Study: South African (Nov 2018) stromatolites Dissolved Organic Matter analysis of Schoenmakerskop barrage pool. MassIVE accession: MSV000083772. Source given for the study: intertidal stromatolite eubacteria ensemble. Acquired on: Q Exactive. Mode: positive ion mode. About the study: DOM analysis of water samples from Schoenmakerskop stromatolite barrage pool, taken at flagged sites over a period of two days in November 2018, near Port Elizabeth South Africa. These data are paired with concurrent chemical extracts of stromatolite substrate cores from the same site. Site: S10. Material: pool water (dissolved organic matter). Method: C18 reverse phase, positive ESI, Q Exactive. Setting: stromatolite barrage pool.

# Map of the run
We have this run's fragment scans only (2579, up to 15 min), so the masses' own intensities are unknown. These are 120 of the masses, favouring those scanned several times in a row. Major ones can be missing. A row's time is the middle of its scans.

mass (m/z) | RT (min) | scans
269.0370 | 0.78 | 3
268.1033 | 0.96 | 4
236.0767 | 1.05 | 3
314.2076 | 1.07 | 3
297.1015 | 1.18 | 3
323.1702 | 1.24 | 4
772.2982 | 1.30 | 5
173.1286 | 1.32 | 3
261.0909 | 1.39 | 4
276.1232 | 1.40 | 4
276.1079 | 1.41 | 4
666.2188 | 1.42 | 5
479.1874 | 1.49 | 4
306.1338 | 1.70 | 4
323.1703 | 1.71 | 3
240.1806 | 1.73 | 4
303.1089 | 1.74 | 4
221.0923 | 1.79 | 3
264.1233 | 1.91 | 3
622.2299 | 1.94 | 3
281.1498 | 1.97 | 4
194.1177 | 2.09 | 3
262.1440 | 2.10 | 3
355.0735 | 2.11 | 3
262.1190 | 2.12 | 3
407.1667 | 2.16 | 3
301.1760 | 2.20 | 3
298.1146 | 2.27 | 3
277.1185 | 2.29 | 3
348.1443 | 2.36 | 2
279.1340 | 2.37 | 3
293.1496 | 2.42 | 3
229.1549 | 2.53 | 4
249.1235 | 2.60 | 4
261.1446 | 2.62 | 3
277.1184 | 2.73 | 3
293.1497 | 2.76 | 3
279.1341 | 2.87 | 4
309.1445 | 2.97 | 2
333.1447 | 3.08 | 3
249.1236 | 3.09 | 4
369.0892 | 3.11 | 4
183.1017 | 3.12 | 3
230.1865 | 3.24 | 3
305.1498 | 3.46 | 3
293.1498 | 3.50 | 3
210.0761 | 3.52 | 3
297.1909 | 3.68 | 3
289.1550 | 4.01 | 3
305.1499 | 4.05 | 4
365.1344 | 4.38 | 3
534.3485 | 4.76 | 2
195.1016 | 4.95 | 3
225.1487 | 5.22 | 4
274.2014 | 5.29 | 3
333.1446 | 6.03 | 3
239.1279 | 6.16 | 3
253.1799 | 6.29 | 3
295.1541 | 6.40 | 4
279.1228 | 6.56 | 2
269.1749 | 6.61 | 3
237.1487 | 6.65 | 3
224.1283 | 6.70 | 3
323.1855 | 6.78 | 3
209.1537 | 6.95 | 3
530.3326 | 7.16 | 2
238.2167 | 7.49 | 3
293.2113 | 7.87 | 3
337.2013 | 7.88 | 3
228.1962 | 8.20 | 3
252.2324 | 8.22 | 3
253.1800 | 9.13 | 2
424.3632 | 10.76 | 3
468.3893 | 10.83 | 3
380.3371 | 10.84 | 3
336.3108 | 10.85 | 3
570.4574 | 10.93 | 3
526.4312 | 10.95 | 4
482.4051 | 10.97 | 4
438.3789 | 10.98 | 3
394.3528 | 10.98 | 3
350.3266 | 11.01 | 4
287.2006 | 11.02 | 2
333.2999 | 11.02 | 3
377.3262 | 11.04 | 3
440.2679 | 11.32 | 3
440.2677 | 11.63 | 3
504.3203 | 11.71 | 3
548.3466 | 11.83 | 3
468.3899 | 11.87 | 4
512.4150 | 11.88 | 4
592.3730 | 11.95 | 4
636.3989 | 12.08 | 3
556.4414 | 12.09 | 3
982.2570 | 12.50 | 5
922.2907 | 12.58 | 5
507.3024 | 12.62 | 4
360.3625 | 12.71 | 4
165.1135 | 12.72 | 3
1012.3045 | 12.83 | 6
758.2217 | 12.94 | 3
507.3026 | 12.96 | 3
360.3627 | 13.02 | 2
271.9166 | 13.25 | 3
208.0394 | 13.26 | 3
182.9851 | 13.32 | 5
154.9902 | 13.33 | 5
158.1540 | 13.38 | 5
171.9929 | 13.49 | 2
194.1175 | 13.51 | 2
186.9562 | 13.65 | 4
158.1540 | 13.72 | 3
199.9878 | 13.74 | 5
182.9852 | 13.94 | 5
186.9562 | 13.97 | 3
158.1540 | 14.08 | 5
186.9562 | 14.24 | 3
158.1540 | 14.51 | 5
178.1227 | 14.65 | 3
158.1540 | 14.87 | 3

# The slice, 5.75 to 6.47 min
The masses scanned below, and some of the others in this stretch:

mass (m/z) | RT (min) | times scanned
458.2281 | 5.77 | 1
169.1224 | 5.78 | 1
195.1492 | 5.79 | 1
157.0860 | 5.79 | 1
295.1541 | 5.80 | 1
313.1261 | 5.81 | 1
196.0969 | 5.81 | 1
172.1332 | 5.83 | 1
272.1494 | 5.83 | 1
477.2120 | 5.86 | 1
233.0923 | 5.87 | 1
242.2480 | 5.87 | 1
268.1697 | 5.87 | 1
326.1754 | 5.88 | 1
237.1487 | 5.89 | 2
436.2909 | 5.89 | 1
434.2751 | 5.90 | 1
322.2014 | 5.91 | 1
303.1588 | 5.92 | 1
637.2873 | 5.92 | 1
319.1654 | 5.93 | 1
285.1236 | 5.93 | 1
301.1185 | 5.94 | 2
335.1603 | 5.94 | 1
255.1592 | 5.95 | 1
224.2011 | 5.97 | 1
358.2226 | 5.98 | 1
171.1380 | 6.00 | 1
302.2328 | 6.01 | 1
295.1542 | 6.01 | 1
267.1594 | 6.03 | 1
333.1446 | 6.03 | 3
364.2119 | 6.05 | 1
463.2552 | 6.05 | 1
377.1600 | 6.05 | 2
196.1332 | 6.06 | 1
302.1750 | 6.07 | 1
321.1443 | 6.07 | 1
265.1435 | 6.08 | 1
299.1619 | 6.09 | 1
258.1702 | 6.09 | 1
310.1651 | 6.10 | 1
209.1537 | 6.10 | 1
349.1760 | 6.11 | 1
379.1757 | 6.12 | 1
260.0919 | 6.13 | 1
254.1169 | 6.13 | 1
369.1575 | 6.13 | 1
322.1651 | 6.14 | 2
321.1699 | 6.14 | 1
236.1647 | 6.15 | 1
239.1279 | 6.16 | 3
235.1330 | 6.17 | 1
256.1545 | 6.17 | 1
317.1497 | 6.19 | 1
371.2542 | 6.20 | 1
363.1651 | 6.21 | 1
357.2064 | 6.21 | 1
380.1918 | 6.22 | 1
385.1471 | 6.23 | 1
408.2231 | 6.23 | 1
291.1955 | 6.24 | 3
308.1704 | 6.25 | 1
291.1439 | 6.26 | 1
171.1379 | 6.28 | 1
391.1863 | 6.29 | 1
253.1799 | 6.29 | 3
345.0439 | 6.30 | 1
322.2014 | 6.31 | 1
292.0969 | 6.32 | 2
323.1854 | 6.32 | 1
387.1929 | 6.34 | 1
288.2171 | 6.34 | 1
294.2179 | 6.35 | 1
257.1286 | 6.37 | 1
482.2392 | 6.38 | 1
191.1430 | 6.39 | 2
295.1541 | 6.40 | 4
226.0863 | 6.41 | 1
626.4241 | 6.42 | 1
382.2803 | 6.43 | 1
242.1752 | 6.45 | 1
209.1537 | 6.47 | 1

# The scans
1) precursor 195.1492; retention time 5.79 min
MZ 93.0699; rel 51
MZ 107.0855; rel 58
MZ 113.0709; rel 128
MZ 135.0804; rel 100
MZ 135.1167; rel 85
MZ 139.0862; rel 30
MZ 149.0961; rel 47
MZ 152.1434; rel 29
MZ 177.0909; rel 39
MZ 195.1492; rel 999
Ion formula probably C11H19N2O+. (p = 0.82).
Peak assignments: 93.0699 C7H9+ | 107.0855 C8H11+ (loss of C3H8N2O) | 113.0709 C5H9N2O+ (loss of C6H10) | 135.0804 C9H11O+ (loss of C2H8N2) | 135.1167 C10H15+ (loss of CH4N2O) | 139.0862 C7H11N2O+ (loss of C4H8) | 149.0961 C10H13O+ (loss of CH6N2) | 152.1434 C10H18N+ (loss of HNCO) | 195.1492 C11H19N2O+ precursor

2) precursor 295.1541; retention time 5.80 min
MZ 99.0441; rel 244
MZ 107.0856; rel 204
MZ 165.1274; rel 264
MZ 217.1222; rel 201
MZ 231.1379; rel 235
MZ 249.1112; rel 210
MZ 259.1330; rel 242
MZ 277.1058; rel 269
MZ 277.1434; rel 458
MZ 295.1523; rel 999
Ion C16H23O5+, likely [M+H]+ of C16H22O5; structure open. (p = 0.83).
Peak assignments: 99.0441 C5H7O2+ | 107.0856 C8H11+ | 165.1274 C11H17O+ | 217.1222 C14H17O2+ (loss of C2H6O3) | 231.1379 C15H19O2+ (loss of CH2O2 + H2O) | 249.1112 C14H17O4+ (loss of C2H6O) | 259.1330 C16H19O3+ (loss of 2 H2O) | 277.1434 C16H21O4+ (loss of H2O) | 295.1523 C16H23O5+ precursor

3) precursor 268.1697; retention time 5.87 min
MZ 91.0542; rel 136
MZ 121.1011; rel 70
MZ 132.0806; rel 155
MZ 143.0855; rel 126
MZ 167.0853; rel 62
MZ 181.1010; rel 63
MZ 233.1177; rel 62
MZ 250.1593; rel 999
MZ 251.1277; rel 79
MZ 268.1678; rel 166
Likely Azacyclonol, OC(c1ccccc1)(c1ccccc1)C1CCNCC1 or a close isomer (C18H21NO, [M+H]+). (p = 0.75).
Peak assignments: 91.0542 C7H7+ | 132.0806 C9H10N+ | 143.0855 C11H11+ | 167.0853 C13H11+ | 181.1010 C14H13+ (loss of C4H9NO) | 250.1593 C18H20N+ (loss of H2O) | 268.1678 C18H22NO+ precursor
Structure candidates for C18H21NO [M+H]+, most likely first: Azacyclonol, OC(c1ccccc1)(c1ccccc1)C1CCNCC1, p=0.31 | something else, p=0.69

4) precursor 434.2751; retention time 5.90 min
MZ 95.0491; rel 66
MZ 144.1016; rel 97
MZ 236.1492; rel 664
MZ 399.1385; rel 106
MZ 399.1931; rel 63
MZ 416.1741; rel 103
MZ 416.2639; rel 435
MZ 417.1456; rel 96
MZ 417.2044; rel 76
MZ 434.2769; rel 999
Ion formula probably C21H40NO8+. The call may need more than this one scan. (p = 0.59).
Peak assignments: 95.0491 C6H7O+ | 236.1492 C10H22NO5+ | 416.2639 C21H38NO7+ (loss of H2O) | 434.2769 C21H40NO8+ precursor

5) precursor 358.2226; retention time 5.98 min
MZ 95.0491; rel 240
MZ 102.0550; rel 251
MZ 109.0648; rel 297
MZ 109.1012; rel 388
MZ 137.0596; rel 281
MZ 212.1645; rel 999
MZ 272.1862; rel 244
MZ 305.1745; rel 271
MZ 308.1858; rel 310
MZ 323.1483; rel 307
Mass differences fit C6H10O4 to 212.1645. Candidate ion formulas, none certain: C18H32NO6+, score 0.66. If C18H32NO6+: fragments: 308.1858 C17H26NO4+, 305.1745 C18H25O4+, 272.1862 C14H26NO4+, 212.1645 C12H22NO2+, 137.0596 C8H9O2+, 109.1012 C8H13+, 109.0648 C7H9O+, 95.0491 C6H7O+. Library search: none.

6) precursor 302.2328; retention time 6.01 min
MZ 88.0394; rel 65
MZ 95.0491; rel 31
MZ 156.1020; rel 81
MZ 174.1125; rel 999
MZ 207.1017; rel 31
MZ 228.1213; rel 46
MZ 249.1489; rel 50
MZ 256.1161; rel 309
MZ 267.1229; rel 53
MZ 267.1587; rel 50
Ion formula probably C16H32NO4+. (p = 0.77).
Peak assignments: 88.0394 C3H6NO2+ | 156.1020 C8H14NO2+ | 174.1125 C8H16NO3+

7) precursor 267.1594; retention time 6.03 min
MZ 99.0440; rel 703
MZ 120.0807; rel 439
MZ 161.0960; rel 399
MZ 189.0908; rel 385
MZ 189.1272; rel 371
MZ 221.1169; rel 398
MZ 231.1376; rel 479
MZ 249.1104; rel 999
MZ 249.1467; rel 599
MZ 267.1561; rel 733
Mass differences fit 2 H2O to 231.1376, C2H6O to 221.1169. By mass alone: 120.0807 C8H10N+, 99.0440 C5H7O2+. No formula scored well. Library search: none.

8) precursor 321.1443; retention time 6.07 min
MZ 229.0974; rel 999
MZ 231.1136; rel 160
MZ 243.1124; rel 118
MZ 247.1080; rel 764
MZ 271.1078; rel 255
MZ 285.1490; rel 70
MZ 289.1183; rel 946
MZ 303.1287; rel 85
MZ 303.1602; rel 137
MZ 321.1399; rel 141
Composition C12H27NaO6P+; not identified further. This ion alone may not settle the call.

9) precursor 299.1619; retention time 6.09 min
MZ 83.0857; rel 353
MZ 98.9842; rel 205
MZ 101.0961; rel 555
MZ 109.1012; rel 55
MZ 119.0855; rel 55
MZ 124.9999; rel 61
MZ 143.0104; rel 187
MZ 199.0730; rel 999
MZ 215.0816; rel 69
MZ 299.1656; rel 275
[M+H]+ of C12H27O6P; best candidate, uncertain: Bis(2-butoxyethyl) hydrogen phosphate, CCCCOCCOP(=O)(O)OCCOCCCC. (p = 0.61).
Peak assignments: 83.0857 C6H11+ | 98.9842 H4O4P+ | 101.0961 C6H13O+ | 109.1012 C8H13+ | 119.0855 C9H11+ | 124.9999 C2H6O4P+ | 143.0104 C2H8O5P+ | 199.0730 C6H16O5P+
Structure candidates for C12H27O6P [M+H]+, most likely first: Bis(2-butoxyethyl) hydrogen phosphate, CCCCOCCOP(=O)(O)OCCOCCCC, p=0.61 | something else, p=0.39

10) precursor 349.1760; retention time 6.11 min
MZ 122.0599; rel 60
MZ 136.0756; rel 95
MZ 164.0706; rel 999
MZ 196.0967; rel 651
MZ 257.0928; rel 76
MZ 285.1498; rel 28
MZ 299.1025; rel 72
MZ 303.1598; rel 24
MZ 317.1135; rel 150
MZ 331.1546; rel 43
By mass alone: 136.0756 C8H10NO+, 122.0599 C7H8NO+. Candidate ion formulas, none certain: C18H25N2O5+, score 0.25. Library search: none.

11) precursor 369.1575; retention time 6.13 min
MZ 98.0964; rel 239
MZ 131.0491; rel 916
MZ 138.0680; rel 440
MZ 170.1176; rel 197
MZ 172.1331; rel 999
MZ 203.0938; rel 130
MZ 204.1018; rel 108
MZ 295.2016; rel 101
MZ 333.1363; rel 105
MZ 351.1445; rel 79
Mass differences fit 2 H2O to 333.1363. By mass alone: 172.1331 C9H18NO2+, 170.1176 C9H16NO2+, 98.0964 C6H12N+. Candidate ion formulas, none certain: C18H26ClN2O4+, score 0.34. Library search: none.

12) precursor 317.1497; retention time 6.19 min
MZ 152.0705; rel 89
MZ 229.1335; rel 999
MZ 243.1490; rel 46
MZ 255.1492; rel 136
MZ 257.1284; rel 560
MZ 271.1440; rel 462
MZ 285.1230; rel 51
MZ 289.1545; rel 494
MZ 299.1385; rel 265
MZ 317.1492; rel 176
Ion C17H21N2O4+, likely [M+H]+ of C17H20N2O4; structure open. (p = 0.86).
Peak assignments: 152.0705 C8H10NO2+ | 229.1335 C14H17N2O+ (loss of C3H4O3) | 243.1490 C15H19N2O+ (loss of C2H2O3) | 255.1492 C16H19N2O+ (loss of CH2O3) | 257.1284 C15H17N2O2+ (loss of C2H4O2) | 271.1440 C16H19N2O2+ (loss of CH2O2) | 285.1230 C16H17N2O3+ (loss of CH4O) | 289.1545 C16H21N2O3+ (loss of CO) | 299.1385 C17H19N2O3+ (loss of H2O) | 317.1492 C17H21N2O4+ precursor
Structure candidates for C17H20N2O4 [M+H]+, most likely first: CCC1=C(C)C(=O)NC1=Cc1[nH]c(C=O)c(CCC(=O)O)c1C (in silico), p=0.11 | CCC1=C(C)C(=Cc2[nH]c(C=O)c(CCC(=O)O)c2C)NC1=O (in silico), p=0.05 | something else, p=0.84

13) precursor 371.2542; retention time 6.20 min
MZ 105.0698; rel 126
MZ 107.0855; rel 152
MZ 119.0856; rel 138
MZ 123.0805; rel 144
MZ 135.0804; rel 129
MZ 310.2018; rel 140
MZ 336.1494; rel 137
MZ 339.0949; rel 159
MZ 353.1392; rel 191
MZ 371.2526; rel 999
Composition C19H35N2O5+; not identified further. This scan alone may not settle the call. (p = 0.92).
Peak assignments: 105.0698 C8H9+ | 107.0855 C8H11+ | 119.0856 C9H11+ | 123.0805 C8H11O+ | 135.0804 C9H11O+ | 310.2018 C17H28NO4+ (loss of C2H7NO) | 371.2526 C19H35N2O5+ precursor

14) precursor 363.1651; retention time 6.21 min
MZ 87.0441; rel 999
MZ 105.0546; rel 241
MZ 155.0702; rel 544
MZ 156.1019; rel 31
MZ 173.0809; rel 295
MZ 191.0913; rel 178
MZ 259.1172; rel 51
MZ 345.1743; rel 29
[M+H]+ of C16H26O9; best candidate, uncertain: CC(O)CC(=O)OC(C)CC(=O)OC(C)CC(=O)OC(C)CC(=O)O. (p = 0.64). Class: Carboxylic acids and derivatives.
Peak assignments: 87.0441 C4H7O2+ | 105.0546 C4H9O3+ | 155.0702 C8H11O3+ | 173.0809 C8H13O4+ | 191.0913 C8H15O5+ | 259.1172 C12H19O6+
Structure candidates for C16H26O9 [M+H]+, most likely first: CC(O)CC(=O)OC(C)CC(=O)OC(C)CC(=O)OC(C)CC(=O)O, p=0.64 | something else, p=0.36

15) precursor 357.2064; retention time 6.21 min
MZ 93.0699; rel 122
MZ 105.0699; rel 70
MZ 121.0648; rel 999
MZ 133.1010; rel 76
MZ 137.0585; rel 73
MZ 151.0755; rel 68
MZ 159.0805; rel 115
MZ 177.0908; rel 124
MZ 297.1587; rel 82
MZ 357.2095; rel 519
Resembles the [M+H]+ spectrum of 17alpha-Ethinylestradiol-3-methylether (C#CC1(O)CCC2C3CCc4cc(OC)ccc4C3CCC21C, m/z 311.2006); the precursor differs by +CH2O2. Likely C22H28O4, observed as [M+H]+. The scaffold is a hypothesis.
Peak assignments: 93.0699 C7H9+ | 105.0699 C8H9+ | 121.0648 C8H9O+ | 133.1010 C10H13+ | 151.0755 C9H11O2+ | 159.0805 C11H11O+ | 177.0908 C11H13O2+ | 357.2095 C22H29O4+ precursor

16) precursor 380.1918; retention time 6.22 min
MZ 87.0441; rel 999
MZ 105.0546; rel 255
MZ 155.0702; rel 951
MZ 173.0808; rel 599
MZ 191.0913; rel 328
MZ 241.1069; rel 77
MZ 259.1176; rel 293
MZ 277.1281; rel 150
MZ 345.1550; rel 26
Elutes with scan 14, and the two masses fit one molecule, C16H26O9, as [M+H]+ there and [M+NH4]+ here. Likely CC(O)CC(=O)OC(C)CC(=O)OC(C)CC(=O)OC(C)CC(=O)O (C16H26O9, [M+NH4]+). (p = 0.71). Class: Carboxylic acids and derivatives.
Peak assignments: 87.0441 C4H7O2+ | 105.0546 C4H9O3+ | 155.0702 C8H11O3+ | 173.0808 C8H13O4+ | 191.0913 C8H15O5+ | 259.1176 C12H19O6+ | 277.1281 C12H21O7+
Structure candidates for C16H26O9 [M+NH4]+, most likely first: CC(O)CC(=O)OC(C)CC(=O)OC(C)CC(=O)OC(C)CC(=O)O, p=0.71 | something else, p=0.29

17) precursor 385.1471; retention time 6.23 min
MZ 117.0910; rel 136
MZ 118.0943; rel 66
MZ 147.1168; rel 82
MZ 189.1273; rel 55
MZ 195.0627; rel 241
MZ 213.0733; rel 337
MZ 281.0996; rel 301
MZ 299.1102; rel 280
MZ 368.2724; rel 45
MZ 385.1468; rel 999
Comes out with scan 16, and the two masses fit one molecule, C16H26O9, as [M+NH4]+ there and [M+Na]+ here. That would make the ion C16H26NaO9+.
Peak assignments: 117.0910 C6H13O2+ | 147.1168 C11H15+ | 189.1273 C13H17O+ | 195.0627 C8H12NaO4+ | 213.0733 C8H14NaO5+ | 281.0996 C12H18NaO6+ | 299.1102 C12H20NaO7+ (loss of C4H6O2) | 385.1468 C16H26NaO9+ precursor
Structure candidates for C16H26O9 [M+Na]+, most likely first: CC(O)CC(=O)OC(C)CC(=O)OC(C)CC(=O)OC(C)CC(=O)O, p=0.46 | CCC(O)C(=O)OC(CC)C(=O)OC(CC)C(=O)OC(CC)C(=O)O, p=0.04 | something else, p=0.50

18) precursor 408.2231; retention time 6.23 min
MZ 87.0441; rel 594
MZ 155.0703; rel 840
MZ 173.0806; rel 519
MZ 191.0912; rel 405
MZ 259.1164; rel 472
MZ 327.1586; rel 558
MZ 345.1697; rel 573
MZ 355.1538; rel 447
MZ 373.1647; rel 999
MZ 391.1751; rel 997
Composition C18H34NO9+; not identified further. This scan alone may not settle the call. Some main peaks are unassigned, so the spectrum may be mixed.

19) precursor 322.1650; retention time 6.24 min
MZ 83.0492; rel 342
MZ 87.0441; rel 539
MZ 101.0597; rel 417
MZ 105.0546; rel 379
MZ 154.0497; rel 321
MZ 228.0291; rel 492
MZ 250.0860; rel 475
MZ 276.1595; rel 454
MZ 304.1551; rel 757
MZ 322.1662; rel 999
Composition C17H24NO5+; not identified further. (p = 0.99).
Peak assignments: 83.0492 C5H7O+ | 87.0441 C4H7O2+ | 101.0597 C5H9O2+ | 105.0546 C4H9O3+ | 154.0497 C7H8NO3+ | 276.1595 C16H22NO3+ (loss of CH2O2) | 304.1551 C17H22NO4+ (loss of H2O) | 322.1662 C17H24NO5+ precursor

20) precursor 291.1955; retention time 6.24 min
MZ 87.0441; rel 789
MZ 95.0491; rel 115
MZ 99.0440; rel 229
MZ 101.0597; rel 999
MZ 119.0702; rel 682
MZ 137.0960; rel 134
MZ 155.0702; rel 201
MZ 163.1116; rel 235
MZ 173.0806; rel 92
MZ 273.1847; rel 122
Composition C18H27O3+; not identified further. (p = 1.00).
Peak assignments: 87.0441 C4H7O2+ | 95.0491 C6H7O+ | 99.0440 C5H7O2+ | 101.0597 C5H9O2+ | 119.0702 C5H11O3+ | 137.0960 C9H13O+ | 155.0702 C8H11O3+ | 163.1116 C11H15O+ | 273.1847 C18H25O2+ (loss of H2O)

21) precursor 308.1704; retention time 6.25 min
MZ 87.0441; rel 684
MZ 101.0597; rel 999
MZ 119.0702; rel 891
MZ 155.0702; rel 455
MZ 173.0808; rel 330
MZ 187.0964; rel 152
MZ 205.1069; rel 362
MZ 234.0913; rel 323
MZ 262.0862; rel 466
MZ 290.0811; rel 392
Ion C13H26NO7+, likely [M+NH4]+ of C13H22O7; structure open. (p = 0.99).
Peak assignments: 87.0441 C4H7O2+ | 101.0597 C5H9O2+ | 119.0702 C5H11O3+ | 155.0702 C8H11O3+ | 173.0808 C8H13O4+ | 187.0964 C9H15O4+ | 205.1069 C9H17O5+
Structure candidates for C13H22O7 [M+NH4]+, most likely first: COC(=O)CC(C)OC(=O)CC(C)OC(=O)CC(C)O, p=0.14 | something else, p=0.86

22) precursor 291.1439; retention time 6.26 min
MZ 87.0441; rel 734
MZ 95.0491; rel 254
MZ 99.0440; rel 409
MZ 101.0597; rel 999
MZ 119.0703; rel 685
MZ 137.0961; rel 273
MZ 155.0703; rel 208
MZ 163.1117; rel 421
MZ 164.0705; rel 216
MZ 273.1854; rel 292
Appears at about the same time as scan 21, and together they fit one molecule, C13H22O7, as [M+NH4]+ there and [M+H]+ here. So this ion is probably C13H23O7+.
Peak assignments: 87.0441 C4H7O2+ | 95.0491 C6H7O+ | 99.0440 C5H7O2+ | 101.0597 C5H9O2+ | 119.0703 C5H11O3+ | 137.0961 C9H13O+ | 155.0703 C8H11O3+ | 163.1117 C11H15O+

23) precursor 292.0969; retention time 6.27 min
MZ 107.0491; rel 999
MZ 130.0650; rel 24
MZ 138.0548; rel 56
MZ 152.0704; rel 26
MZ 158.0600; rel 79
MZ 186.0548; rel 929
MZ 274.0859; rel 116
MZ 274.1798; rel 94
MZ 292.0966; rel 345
Ion C18H14NO3+, likely [M+H]+ of C18H13NO3; structure open. (p = 0.77).
Peak assignments: 107.0491 C7H7O+ | 138.0548 C7H8NO2+ | 158.0600 C10H8NO+ | 186.0548 C11H8NO2+ | 274.0859 C18H12NO2+ (loss of H2O) | 292.0966 C18H14NO3+ precursor

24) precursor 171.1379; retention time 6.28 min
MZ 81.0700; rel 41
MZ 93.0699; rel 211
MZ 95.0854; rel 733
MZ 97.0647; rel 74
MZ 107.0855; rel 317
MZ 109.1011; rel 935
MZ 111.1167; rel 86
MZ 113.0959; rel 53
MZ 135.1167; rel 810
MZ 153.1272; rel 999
Ion C10H19O2+, likely [M+H]+ of C10H18O2; structure open. (p = 0.98).
Peak assignments: 81.0700 C6H9+ (loss of C4H10O2) | 93.0699 C7H9+ | 95.0854 C7H11+ (loss of C3H8O2) | 97.0647 C6H9O+ (loss of C4H10O) | 107.0855 C8H11+ | 109.1011 C8H13+ (loss of C2H6O2) | 111.1167 C8H15+ (loss of C2H4O2) | 113.0959 C7H13O+ (loss of C3H6O) | 135.1167 C10H15+ (loss of 2 H2O) | 153.1272 C10H17O+ (loss of H2O)
Structure candidates for C10H18O2 [M+H]+, most likely first: 3-propan-2-ylheptane-2,6-dione, CC(=O)CCC(C(C)=O)C(C)C, p=0.21 | delta-Decalactone, CCCCCC1CCCC(=O)O1, p=0.08 | decane-2,9-dione, CC(=O)CCCCCCC(C)=O, p=0.04 | something else, p=0.67

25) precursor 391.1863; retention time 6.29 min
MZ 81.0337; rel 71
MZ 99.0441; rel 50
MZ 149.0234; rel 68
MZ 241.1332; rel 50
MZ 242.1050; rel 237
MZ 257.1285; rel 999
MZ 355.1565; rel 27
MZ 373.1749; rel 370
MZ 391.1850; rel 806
Ion C20H27N2O6+, likely [M+H]+ of C20H26N2O6; structure open. (p = 0.76).
Peak assignments: 81.0337 C5H5O+ | 99.0441 C5H7O2+ | 149.0234 C8H5O3+ | 241.1332 C15H17N2O+ | 242.1050 C14H14N2O2+• | 257.1285 C15H17N2O2+ | 373.1749 C20H25N2O5+ (loss of H2O) | 391.1850 C20H27N2O6+ precursor

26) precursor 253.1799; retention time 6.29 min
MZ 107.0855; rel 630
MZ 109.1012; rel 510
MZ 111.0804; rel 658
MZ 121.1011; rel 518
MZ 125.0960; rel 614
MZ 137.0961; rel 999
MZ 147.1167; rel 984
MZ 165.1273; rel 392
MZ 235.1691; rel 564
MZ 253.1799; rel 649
Composition C15H25O3+; not identified further. (p = 1.00).
Peak assignments: 107.0855 C8H11+ | 109.1012 C8H13+ | 111.0804 C7H11O+ | 125.0960 C8H13O+ | 137.0961 C9H13O+ | 147.1167 C11H15+ | 165.1273 C11H17O+ (loss of C4H8O2) | 235.1691 C15H23O2+ (loss of H2O) | 253.1799 C15H25O3+ precursor

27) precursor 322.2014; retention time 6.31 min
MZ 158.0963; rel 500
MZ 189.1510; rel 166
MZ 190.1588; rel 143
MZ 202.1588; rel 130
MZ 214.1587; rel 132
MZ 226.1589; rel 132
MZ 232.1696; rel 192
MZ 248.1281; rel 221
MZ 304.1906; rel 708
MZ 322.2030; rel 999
Composition C18H28NO4+; not identified further. (p = 0.98).
Peak assignments: 158.0963 C11H12N+ | 189.1510 C13H19N+• | 190.1588 C13H20N+ | 202.1588 C14H20N+ | 214.1587 C15H20N+ | 226.1589 C16H20N+ | 232.1696 C15H22NO+ (loss of C3H6O3) | 248.1281 C14H18NO3+ (loss of C4H10O) | 304.1906 C18H26NO3+ (loss of H2O) | 322.2030 C18H28NO4+ precursor

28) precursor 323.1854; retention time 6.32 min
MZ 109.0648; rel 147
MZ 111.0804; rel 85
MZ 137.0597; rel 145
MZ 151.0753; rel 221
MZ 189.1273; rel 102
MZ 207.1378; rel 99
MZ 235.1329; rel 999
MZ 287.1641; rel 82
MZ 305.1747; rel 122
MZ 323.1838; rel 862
Composition C18H27O5+; not identified further. (p = 1.00).
Peak assignments: 109.0648 C7H9O+ | 111.0804 C7H11O+ | 137.0597 C8H9O2+ | 151.0753 C9H11O2+ | 189.1273 C13H17O+ | 207.1378 C13H19O2+ | 235.1329 C14H19O3+ (loss of C4H8O2) | 287.1641 C18H23O3+ (loss of 2 H2O) | 305.1747 C18H25O4+ (loss of H2O) | 323.1838 C18H27O5+ precursor

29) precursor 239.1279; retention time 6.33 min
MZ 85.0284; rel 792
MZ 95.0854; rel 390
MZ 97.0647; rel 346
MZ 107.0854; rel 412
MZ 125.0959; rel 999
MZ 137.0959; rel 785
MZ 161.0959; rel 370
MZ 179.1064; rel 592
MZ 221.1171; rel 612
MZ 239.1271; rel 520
Ion C13H19O4+, likely [M+H]+ of C13H18O4; structure open. (p = 0.96).
Peak assignments: 85.0284 C4H5O2+ | 95.0854 C7H11+ | 97.0647 C6H9O+ | 107.0854 C8H11+ | 125.0959 C8H13O+ | 137.0959 C9H13O+ | 161.0959 C11H13O+ (loss of C2H6O3) | 179.1064 C11H15O2+ (loss of C2H4O2) | 221.1171 C13H17O3+ (loss of H2O) | 239.1271 C13H19O4+ precursor

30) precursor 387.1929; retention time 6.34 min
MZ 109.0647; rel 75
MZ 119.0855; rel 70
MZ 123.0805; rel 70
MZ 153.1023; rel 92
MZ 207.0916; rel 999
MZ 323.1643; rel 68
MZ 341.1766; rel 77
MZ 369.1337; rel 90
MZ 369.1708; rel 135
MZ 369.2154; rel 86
By mass alone: 153.1023 C8H13N2O+, 123.0805 C8H11O+, 119.0855 C9H11+, 109.0647 C7H9O+. Candidate ion formulas, none certain: C22H23N6O+, score 0.10. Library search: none.

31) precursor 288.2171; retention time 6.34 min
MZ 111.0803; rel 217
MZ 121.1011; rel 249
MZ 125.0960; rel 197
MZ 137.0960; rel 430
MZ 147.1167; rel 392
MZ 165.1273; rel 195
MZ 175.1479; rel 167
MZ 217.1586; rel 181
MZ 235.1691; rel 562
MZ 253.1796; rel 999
Composition C15H30NO4+; not identified further. (p = 1.00).
Peak assignments: 111.0803 C7H11O+ | 125.0960 C8H13O+ | 137.0960 C9H13O+ | 147.1167 C11H15+ | 175.1479 C13H19+ | 217.1586 C15H21O+ | 235.1691 C15H23O2+ (loss of 2 H2O + NH3) | 253.1796 C15H25O3+ (loss of H2O + NH3)

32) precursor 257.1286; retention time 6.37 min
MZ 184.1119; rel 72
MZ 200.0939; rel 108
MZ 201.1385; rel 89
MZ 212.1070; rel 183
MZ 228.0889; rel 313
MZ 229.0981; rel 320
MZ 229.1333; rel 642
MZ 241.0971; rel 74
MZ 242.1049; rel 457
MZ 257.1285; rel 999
Composition C15H17N2O2+; not identified further. (p = 1.00).
Peak assignments: 184.1119 C13H14N+ (loss of C2H3NO2) | 200.0939 C12H12N2O+• | 201.1385 C13H17N2+ (loss of C2O2) | 212.1070 C14H14NO+ (loss of CH3NO) | 228.0889 C13H12N2O2+• | 229.0981 C13H13N2O2+ (loss of C2H4) | 229.1333 C14H17N2O+ (loss of CO) | 241.0971 C14H13N2O2+ (loss of CH4) | 242.1049 C14H14N2O2+• | 257.1285 C15H17N2O2+ precursor

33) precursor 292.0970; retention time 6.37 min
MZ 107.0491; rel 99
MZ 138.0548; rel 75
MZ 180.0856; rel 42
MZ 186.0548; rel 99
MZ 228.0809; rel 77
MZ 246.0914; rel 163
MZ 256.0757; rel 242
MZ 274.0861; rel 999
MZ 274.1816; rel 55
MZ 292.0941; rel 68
Ion C18H14NO3+, likely [M+H]+ of C18H13NO3; structure open. (p = 0.90).
Peak assignments: 107.0491 C7H7O+ | 138.0548 C7H8NO2+ | 186.0548 C11H8NO2+ | 228.0809 C17H10N+ (loss of CH2O2 + H2O) | 246.0914 C17H12NO+ (loss of CH2O2) | 256.0757 C18H10NO+ (loss of 2 H2O) | 274.0861 C18H12NO2+ (loss of H2O) | 292.0941 C18H14NO3+ precursor

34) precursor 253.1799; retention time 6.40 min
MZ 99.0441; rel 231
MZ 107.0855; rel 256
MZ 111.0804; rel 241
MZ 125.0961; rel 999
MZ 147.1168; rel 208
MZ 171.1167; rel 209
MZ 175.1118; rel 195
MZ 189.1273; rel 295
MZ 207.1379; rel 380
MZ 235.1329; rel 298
Composition C15H25O3+; not identified further. (p = 1.00).
Peak assignments: 99.0441 C5H7O2+ | 107.0855 C8H11+ | 111.0804 C7H11O+ | 125.0961 C8H13O+ | 147.1168 C11H15+ | 171.1167 C13H15+ | 175.1118 C12H15O+ | 189.1273 C13H17O+ | 207.1379 C13H19O2+ (loss of C2H6O)

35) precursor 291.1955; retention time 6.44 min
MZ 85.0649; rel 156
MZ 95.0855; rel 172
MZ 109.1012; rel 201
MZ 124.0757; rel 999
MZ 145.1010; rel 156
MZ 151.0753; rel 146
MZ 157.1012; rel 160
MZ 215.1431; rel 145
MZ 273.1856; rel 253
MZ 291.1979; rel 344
Composition C18H27O3+; not identified further. (p = 1.00).
Peak assignments: 85.0649 C5H9O+ | 95.0855 C7H11+ | 109.1012 C8H13+ | 145.1010 C11H13+ | 151.0753 C9H11O2+ | 157.1012 C12H13+ | 215.1431 C15H19O+ (loss of C3H8O2) | 273.1856 C18H25O2+ (loss of H2O) | 291.1979 C18H27O3+ precursor

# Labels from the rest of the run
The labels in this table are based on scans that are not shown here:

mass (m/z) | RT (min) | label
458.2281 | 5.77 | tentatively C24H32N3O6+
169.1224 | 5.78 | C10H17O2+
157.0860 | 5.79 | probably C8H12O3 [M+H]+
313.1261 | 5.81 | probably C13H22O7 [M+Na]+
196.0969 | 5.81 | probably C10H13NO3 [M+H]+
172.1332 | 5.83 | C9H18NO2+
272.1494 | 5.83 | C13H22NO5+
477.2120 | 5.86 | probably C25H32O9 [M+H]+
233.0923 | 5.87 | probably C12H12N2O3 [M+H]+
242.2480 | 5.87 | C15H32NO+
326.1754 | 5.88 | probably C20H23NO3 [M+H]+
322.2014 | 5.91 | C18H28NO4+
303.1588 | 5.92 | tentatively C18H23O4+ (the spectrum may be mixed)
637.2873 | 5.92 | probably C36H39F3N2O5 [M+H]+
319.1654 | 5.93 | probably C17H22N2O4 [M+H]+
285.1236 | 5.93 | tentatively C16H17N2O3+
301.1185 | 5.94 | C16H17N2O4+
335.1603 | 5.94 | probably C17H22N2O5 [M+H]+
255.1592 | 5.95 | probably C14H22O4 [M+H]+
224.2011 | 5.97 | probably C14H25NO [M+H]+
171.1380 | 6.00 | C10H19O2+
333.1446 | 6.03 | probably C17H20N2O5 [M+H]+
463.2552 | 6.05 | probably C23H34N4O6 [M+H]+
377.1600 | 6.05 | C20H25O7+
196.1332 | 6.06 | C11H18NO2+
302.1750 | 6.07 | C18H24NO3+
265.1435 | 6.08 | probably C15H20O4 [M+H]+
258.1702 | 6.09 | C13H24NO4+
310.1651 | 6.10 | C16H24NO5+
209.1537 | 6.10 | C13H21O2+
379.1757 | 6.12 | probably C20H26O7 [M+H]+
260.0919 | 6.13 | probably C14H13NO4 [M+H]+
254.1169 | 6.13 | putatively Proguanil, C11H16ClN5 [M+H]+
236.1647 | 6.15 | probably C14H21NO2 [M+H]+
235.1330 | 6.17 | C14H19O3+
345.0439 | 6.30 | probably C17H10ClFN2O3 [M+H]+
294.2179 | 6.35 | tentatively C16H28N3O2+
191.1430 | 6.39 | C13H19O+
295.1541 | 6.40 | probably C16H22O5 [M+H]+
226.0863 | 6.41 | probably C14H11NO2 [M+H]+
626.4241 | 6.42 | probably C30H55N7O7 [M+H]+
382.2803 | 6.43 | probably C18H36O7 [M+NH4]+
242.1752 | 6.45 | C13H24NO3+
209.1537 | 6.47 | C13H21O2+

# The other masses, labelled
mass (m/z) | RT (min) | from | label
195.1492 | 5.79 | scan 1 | tentatively C11H19N2O+
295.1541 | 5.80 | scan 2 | probably C16H22O5 [M+H]+
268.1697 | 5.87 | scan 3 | likely Azacyclonol or an isomer, C18H21NO [M+H]+
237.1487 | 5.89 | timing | probably [M+H-H2O]+ of the molecule that gives 255.1592 (C14H22O4)
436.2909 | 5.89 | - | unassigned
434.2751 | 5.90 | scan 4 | tentatively C21H40NO8+
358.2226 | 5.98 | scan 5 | unassigned
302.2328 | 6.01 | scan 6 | tentatively C16H32NO4+
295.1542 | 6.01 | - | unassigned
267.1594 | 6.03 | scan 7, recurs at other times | unassigned (perhaps background, or a peak's tail)
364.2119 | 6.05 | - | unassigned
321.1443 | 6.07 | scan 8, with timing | probably [M+Na]+ of the molecule that gives 299.1619 (tentatively Bis(2-butoxyethyl) hydrogen phosphate), usually a lab contaminant
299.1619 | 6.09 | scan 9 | tentatively Bis(2-butoxyethyl) hydrogen phosphate, C12H27O6P [M+H]+, usually a lab contaminant
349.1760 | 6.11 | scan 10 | unassigned
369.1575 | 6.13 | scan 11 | unassigned
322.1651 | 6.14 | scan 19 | C17H24NO5+
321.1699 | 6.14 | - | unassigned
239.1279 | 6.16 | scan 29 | probably C13H18O4 [M+H]+
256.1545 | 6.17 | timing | probably [M+NH4]+ of the molecule that gives 239.1279 (C13H18O4)
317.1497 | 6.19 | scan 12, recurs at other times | probably C17H20N2O4 [M+H]+ (perhaps background, or a peak's tail)
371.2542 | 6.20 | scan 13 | probably C19H35N2O5+
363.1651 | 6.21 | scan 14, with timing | probably [M+H]+ of the molecule that gives 380.1918 (C16H26O9)
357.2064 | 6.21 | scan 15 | probably C22H28O4 [M+H]+
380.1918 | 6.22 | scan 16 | likely CC(O)CC(=O)OC(C)CC(=O)OC(C)CC(=O)OC(C)CC(=O)O, C16H26O9 [M+NH4]+
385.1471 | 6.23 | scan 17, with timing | probably [M+Na]+ of the molecule that gives 380.1918 (C16H26O9)
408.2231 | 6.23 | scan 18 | probably C18H34NO9+ (the spectrum may be mixed)
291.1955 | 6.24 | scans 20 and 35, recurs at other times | C18H27O3+ (perhaps background, or a peak's tail)
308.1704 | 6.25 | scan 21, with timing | probably [M+NH4]+ of the molecule that gives 291.1439 (C13H22O7)
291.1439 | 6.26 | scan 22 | probably C13H22O7 [M+H]+
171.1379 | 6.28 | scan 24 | probably C10H18O2 [M+H]+
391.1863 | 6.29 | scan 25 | probably C20H26N2O6 [M+H]+
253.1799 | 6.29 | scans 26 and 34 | C15H25O3+
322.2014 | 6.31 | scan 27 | C18H28NO4+
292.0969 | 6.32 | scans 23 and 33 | probably C18H13NO3 [M+H]+
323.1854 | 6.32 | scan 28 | C18H27O5+
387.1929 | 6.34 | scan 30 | unassigned
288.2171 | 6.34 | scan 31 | C15H30NO4+
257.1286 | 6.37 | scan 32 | C15H17N2O2+
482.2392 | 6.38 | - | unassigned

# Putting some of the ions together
- At 5.95 min, 2 masses probably come from one molecule, C14H22O4: 255.1592 [M+H]+ and 237.1487 [M+H-H2O]+.
- At 6.09 min, 2 masses probably come from one molecule, tentatively Bis(2-butoxyethyl) hydrogen phosphate (C12H27O6P), usually a lab contaminant: 299.1619 [M+H]+ and 321.1443 [M+Na]+.
- At 6.16 min, 2 masses probably come from one molecule, C13H18O4: 239.1279 [M+H]+ and 256.1545 [M+NH4]+.
- At 6.22 min, 3 masses probably come from one molecule, likely CC(O)CC(=O)OC(C)CC(=O)OC(C)CC(=O)OC(C)CC(=O)O (C16H26O9): 380.1918 [M+NH4]+, 363.1651 [M+H]+ and 385.1471 [M+Na]+.
- At 6.26 min, 2 masses probably come from one molecule, C13H22O7: 291.1439 [M+H]+ and 308.1704 [M+NH4]+.